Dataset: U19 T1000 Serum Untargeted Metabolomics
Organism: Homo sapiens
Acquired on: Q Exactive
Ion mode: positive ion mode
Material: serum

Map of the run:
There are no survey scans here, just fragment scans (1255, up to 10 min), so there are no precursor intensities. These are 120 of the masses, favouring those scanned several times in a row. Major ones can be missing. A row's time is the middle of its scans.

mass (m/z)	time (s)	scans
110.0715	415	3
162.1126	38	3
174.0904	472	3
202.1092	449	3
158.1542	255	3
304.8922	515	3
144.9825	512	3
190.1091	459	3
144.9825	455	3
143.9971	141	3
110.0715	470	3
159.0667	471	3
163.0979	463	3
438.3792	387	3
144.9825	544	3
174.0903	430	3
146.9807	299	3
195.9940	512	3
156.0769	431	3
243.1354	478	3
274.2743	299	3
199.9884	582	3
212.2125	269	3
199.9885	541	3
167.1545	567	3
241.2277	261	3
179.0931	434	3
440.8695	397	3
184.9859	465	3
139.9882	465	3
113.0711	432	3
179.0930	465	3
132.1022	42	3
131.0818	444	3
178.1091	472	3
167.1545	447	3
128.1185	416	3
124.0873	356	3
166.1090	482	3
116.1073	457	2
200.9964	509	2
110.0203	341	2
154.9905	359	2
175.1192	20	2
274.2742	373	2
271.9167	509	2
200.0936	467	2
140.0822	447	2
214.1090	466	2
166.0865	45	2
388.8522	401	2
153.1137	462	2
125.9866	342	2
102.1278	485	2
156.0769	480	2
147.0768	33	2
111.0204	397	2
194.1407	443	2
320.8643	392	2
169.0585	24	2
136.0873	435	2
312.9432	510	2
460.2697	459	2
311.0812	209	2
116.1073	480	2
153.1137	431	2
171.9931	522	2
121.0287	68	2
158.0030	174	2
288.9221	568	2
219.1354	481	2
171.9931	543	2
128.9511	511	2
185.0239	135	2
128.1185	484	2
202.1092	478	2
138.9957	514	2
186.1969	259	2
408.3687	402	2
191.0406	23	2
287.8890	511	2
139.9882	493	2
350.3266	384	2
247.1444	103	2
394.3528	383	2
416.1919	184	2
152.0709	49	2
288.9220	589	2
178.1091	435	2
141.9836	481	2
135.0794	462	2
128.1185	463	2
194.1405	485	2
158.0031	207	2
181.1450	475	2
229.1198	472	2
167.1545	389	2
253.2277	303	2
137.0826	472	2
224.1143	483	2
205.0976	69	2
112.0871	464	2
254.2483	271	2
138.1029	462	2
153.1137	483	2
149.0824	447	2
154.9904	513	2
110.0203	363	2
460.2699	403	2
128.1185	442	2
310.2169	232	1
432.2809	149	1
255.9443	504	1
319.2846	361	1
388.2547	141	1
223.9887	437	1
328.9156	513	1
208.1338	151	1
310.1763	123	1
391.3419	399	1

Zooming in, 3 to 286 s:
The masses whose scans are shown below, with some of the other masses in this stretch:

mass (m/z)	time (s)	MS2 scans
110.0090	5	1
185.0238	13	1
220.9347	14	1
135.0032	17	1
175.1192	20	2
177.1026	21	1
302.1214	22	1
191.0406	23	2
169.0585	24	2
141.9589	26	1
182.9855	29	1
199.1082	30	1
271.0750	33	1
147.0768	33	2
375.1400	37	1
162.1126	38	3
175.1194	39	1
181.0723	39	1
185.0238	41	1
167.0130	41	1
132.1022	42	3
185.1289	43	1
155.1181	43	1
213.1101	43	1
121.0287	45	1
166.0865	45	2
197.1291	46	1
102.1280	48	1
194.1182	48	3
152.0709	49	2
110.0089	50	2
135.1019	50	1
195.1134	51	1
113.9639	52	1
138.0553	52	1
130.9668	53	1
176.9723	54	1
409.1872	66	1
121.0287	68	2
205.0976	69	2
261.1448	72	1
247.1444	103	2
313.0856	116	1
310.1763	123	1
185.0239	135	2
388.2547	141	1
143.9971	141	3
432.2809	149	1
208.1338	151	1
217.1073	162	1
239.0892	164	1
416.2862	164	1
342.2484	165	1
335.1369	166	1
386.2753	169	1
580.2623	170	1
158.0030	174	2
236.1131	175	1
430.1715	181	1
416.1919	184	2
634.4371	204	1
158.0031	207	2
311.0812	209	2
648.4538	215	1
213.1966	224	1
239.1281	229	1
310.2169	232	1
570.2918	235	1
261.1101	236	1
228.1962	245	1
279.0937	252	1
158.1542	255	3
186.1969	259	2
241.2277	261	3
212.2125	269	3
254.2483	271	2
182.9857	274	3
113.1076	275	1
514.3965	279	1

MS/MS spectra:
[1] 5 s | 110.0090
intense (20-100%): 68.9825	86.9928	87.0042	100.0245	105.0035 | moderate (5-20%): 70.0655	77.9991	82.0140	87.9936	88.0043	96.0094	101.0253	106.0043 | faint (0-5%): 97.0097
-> Likely magnesium adduct ion: MgC3H4NO2+. (p = 0.96)

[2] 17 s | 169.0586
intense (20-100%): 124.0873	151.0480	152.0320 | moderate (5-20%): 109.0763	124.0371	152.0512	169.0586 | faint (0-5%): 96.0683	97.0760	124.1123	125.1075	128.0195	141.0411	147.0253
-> [M+Na]+ of C5H10N2O3: Glutamine, NC(=O)CCC(N)C(=O)O. (p = 0.93). Class: Carboxylic acids and derivatives.
Structure candidates for C5H10N2O3 [M+Na]+, most likely first: Glutamine, NC(=O)CCC(N)C(=O)O 93%; something else 7%

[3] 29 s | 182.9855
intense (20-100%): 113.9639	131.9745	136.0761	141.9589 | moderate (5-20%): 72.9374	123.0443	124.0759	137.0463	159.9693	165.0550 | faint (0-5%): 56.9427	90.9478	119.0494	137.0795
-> Likely iron adduct ion: FeC5H7N2O2+. (p = 0.77)

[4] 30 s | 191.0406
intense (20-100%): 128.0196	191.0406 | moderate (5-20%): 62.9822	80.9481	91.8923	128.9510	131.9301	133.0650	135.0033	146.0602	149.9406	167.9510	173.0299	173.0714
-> This mass peaks at the same time as that of scan 2, and the two masses fit one molecule, C5H10N2O3, as [M+Na]+ there and [M+2Na-H]+ here. Without that clue: Neutral losses: H2O to 173.0299.

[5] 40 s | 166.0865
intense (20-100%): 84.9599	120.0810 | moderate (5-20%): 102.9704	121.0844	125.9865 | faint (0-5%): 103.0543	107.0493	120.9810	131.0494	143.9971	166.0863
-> Neutral losses: CH2O2 to 120.0810. Likely Phenylalanine, NC(Cc1ccccc1)C(=O)O (C9H11NO2, [M+H]+). Much of the strong signal is not assigned to this ion.

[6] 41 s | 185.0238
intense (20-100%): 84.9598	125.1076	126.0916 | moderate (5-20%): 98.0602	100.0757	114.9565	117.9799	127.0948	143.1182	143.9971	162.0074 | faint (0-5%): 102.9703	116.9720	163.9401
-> Reads as inorganic or metal-containing ion. A better scan would help confirm this. (p = 0.78)

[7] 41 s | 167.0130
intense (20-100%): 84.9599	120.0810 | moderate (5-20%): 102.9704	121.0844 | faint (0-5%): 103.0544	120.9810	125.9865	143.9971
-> Likely calcium adduct ion: CaC5H7N2O2+. (p = 0.86)

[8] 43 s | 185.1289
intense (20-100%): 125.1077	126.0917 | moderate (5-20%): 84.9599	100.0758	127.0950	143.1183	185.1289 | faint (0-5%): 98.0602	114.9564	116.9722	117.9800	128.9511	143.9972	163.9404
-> Neutral losses: C2H2O to 143.1183, C2H4O2 to 125.1077. [M+H]+ of C9H16N2O2; best candidate, uncertain: N-[3-(2-oxopyrrolidin-1-yl)propyl]acetamide, CC(=O)NCCCN1CCCC1=O. (p = 0.51).
Structure candidates for C9H16N2O2 [M+H]+, most likely first: N-[3-(2-oxopyrrolidin-1-yl)propyl]acetamide, CC(=O)NCCCN1CCCC1=O 51%; something else 49%

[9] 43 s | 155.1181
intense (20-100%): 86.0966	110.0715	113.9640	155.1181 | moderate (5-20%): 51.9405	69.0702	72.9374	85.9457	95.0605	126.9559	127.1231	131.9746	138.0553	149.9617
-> Ion formula probably C8H15N2O+.

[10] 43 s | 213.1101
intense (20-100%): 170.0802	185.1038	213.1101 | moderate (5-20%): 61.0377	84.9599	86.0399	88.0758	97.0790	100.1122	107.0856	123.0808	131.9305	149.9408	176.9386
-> Low-mass fragments fit 88.0758 C4H10NO+.

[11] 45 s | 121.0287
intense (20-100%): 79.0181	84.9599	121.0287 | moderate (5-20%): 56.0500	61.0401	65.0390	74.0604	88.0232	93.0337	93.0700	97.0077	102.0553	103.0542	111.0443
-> Neutral losses: CO to 93.0337, C2H2O to 79.0181. Ion formula probably C7H5O2+.

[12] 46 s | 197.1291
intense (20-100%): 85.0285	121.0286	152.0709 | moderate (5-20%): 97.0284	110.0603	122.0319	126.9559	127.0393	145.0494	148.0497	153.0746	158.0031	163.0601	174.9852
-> The ion is C10H17N2O2+. (p = 0.97).
Structure candidates for C10H13NO2 [M+NH4]+, most likely first: phenacetin, CCOc1ccc(NC(C)=O)cc1 20%; something else 80%

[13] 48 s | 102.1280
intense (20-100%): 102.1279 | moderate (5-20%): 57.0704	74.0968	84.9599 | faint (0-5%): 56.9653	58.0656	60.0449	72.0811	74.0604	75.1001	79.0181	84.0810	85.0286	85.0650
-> Neutral losses: C2H4 to 74.0968, C2H7N to 57.0704. C6H16N+; most likely C6H15N as [M+H]+. No structure assigned. (p = 0.83). Class: Organonitrogen compounds.
Structure candidates for C6H15N [M+H]+, most likely first: Triethylamine, CCN(CC)CC 60%; something else 40%

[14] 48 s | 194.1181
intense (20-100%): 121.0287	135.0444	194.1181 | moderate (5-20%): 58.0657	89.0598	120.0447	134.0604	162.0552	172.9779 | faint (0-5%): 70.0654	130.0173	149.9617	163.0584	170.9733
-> Neutral losses: C3H9N to 135.0444. Ion formula probably C11H16NO2+. (p = 0.64).
Structure candidates for C11H15NO2 [M+H]+, most likely first: 3-(dimethylamino)-1-(4-hydroxyphenyl)propan-1-one, CN(C)CCC(=O)c1ccc(O)cc1 7%; 3,4-Methylenedioxy-N-methylamphetamine (MDMA), CNC(C)Cc1ccc2c(c1)OCO2 5%; something else 88%

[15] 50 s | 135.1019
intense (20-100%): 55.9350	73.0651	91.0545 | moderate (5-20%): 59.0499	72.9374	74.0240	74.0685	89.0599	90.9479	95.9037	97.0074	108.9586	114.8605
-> Neutral losses: C2H6O to 89.0599. Likely 2-(2-Ethoxyethoxy)ethanol, CCOCCOCCO (C6H14O3, [M+H]+). (p = 0.80). Class: Organooxygen compounds.
Structure candidates for C6H14O3 [M+H]+, most likely first: 2-(2-Ethoxyethoxy)ethanol, CCOCCOCCO 80%; something else 20%

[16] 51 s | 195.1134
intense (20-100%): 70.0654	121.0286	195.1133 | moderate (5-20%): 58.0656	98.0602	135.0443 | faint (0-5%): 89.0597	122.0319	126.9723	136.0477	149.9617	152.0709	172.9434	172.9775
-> [M+H]+ of C10H14N2O2; a weak lead is O=C1C2CCCN2C(=O)C2CCCN12 or something close to it. (p = 0.52)

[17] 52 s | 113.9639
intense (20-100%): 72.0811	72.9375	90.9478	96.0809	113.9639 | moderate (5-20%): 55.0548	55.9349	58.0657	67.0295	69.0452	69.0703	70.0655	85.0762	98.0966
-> Likely iron adduct ion: FeC2H4NO+. A better scan would help confirm this. (p = 0.95)

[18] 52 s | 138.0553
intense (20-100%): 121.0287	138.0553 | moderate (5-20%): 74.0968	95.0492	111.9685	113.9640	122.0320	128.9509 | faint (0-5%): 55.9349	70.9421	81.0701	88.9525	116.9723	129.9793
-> The ion is C7H8NO2+. (p = 0.99)

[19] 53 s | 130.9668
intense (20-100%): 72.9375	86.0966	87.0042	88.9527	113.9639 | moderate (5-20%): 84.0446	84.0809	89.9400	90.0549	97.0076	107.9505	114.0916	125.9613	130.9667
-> Likely iron adduct ion: FeC2H5NO2+. (p = 0.97)

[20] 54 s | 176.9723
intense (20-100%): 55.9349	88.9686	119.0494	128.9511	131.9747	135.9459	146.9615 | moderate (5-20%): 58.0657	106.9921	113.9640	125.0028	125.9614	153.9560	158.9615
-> Reads as inorganic or metal-containing ion. (p = 0.80)

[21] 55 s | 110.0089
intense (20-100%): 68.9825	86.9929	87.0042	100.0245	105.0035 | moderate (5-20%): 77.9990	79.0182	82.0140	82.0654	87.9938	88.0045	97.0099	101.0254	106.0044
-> Likely magnesium adduct ion: MgC3H4NO2+. (p = 0.96)

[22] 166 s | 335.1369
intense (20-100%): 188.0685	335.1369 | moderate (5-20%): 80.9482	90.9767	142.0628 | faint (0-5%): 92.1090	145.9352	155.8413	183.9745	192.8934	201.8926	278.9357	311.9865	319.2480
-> Phe-Phe, NC(Cc1ccccc1)C(=O)NC(Cc1ccccc1)C(=O)O or a close isomer (C18H20N2O3, [M+Na]+). (p = 0.92) Class: Carboxylic acids and derivatives.

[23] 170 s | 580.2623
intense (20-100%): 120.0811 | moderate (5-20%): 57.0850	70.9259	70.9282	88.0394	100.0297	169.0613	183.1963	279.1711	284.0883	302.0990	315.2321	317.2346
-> C26H38N5O10+; most likely C26H37N5O10 as [M+H]+. No structure assigned. (p = 0.95). Class: Polypeptides.
Structure candidates for C26H37N5O10 [M+H]+, most likely first: CC(C)CC(NC(=O)C(Cc1ccccc1)NC(=O)C(CC(=O)O)NC(=O)CNC(=O)C(N)CCC(=O)O)C(=O)O (in silico) 6%; CCC(C)C(NC(=O)C(Cc1ccccc1)NC(=O)C(CC(=O)O)NC(=O)CNC(=O)C(N)CCC(=O)O)C(=O)O (in silico) 4%; something else 90%

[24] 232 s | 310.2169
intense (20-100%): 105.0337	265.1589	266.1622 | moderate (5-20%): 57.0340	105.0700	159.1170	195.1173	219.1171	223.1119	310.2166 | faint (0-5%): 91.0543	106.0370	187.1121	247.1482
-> The ion is C21H28NO+. (p = 1.00) Class: Benzene and substituted derivatives.

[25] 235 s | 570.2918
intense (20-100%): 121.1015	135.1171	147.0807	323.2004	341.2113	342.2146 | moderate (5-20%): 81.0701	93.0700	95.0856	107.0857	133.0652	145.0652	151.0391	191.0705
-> C28H44NO11+; most likely C28H40O11 as [M+NH4]+. No structure assigned. (p = 0.91)

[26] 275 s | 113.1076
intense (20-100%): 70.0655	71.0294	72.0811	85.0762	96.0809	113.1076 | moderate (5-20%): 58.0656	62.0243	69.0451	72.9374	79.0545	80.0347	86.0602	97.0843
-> Neutral losses: NH3 to 96.0809, C2H4 to 85.0762. The ion is C6H13N2+. (p = 1.00)

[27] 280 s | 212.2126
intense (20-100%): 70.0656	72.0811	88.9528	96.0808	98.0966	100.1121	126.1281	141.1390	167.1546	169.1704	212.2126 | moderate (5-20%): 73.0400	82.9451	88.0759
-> Neutral losses: C2H7N to 167.1546. C12H26N3+; most likely C12H25N3 as [M+H]+. No structure assigned. (p = 0.87)

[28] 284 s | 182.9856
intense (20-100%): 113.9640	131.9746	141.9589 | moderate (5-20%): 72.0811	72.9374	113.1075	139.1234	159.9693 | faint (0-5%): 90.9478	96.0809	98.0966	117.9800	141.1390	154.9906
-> Reads as inorganic or metal-containing ion. (p = 0.80)

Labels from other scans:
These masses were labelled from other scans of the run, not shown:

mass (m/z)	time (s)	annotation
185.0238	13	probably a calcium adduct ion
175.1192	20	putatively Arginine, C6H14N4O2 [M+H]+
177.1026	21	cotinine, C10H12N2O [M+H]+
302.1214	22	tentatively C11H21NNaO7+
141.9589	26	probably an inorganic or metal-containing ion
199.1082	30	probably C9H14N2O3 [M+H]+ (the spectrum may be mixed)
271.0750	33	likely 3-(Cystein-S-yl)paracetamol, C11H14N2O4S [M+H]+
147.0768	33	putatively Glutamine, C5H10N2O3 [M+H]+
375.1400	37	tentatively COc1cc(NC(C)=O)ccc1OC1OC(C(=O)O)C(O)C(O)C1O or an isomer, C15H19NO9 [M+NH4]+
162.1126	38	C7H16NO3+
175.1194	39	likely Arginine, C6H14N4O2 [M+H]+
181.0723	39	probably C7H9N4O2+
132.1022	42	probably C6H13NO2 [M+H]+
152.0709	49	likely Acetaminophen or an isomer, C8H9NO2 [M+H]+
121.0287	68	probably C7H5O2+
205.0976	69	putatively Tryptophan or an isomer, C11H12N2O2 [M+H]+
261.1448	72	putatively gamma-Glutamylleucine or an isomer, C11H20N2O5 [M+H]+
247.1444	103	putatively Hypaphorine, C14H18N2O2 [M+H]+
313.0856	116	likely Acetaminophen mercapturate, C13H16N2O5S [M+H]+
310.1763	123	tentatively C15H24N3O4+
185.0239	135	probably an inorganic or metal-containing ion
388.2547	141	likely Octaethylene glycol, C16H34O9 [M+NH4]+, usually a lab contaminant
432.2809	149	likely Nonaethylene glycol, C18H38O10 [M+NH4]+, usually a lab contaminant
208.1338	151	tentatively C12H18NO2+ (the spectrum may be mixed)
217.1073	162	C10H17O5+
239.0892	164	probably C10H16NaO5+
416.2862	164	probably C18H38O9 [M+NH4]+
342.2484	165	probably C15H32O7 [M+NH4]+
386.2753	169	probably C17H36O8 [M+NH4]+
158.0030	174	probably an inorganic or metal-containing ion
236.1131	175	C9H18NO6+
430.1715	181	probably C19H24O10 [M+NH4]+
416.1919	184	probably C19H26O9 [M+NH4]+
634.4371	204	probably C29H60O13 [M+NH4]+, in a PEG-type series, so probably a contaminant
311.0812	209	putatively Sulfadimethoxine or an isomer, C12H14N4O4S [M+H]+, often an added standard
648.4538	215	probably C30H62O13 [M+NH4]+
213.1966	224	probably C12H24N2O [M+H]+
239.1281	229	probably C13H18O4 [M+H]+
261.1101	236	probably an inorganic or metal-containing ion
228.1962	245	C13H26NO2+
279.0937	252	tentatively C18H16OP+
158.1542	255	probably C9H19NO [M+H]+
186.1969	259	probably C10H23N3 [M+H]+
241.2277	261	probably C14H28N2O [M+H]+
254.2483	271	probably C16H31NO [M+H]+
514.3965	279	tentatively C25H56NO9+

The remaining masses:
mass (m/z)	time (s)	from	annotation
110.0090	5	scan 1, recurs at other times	probably a magnesium adduct ion (perhaps background, or a peak's tail)
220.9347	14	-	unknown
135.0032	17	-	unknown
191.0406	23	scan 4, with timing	probably [M+2Na-H]+ of the molecule that gives 169.0585 (Glutamine)
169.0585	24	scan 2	Glutamine, C5H10N2O3 [M+Na]+
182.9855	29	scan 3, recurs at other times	probably an iron adduct ion (perhaps background, or a peak's tail)
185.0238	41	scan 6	probably an inorganic or metal-containing ion
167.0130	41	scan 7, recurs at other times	probably a calcium adduct ion (perhaps background, or a peak's tail)
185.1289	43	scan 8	tentatively N-[3-(2-oxopyrrolidin-1-yl)propyl]acetamide, C9H16N2O2 [M+H]+
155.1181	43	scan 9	tentatively C8H15N2O+
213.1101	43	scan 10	unknown
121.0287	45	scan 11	tentatively C7H5O2+
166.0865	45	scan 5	likely Phenylalanine, C9H11NO2 [M+H]+ (the spectrum may be mixed)
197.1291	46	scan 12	C10H17N2O2+
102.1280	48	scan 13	probably C6H15N [M+H]+
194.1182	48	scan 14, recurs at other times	tentatively C11H16NO2+ (perhaps background, or a peak's tail)
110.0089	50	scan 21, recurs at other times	probably a magnesium adduct ion (perhaps background, or a peak's tail)
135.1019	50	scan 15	likely 2-(2-Ethoxyethoxy)ethanol, C6H14O3 [M+H]+, usually a lab contaminant
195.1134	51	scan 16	tentatively O=C1C2CCCN2C(=O)C2CCCN12 or an isomer, C10H14N2O2 [M+H]+
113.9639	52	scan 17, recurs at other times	probably an iron adduct ion (perhaps background, or a peak's tail)
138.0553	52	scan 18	C7H8NO2+
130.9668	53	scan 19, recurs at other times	probably an iron adduct ion (perhaps background, or a peak's tail)
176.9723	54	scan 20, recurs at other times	probably an inorganic or metal-containing ion (perhaps background, or a peak's tail)
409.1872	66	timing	probably [2M+H]+ of the molecule that gives 205.0976 (putatively Tryptophan or an isomer)
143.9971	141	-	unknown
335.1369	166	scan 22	Phe-Phe or an isomer, C18H20N2O3 [M+Na]+
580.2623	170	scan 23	probably C26H37N5O10 [M+H]+
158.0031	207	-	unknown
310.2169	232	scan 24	C21H28NO+
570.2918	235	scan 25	probably C28H40O11 [M+NH4]+
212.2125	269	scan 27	probably C12H25N3 [M+H]+
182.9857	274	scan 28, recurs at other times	probably an inorganic or metal-containing ion (perhaps background, or a peak's tail)
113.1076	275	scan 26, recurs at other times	C6H13N2+ (perhaps background, or a peak's tail)

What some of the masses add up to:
- At 24 s, 2 masses probably come from one molecule, Glutamine (C5H10N2O3): 169.0585 [M+Na]+ and 191.0406 [M+2Na-H]+.
- At 69 s, 2 masses probably come from one molecule, putatively Tryptophan or an isomer (C11H12N2O2): 205.0976 [M+H]+ and 409.1872 [2M+H]+.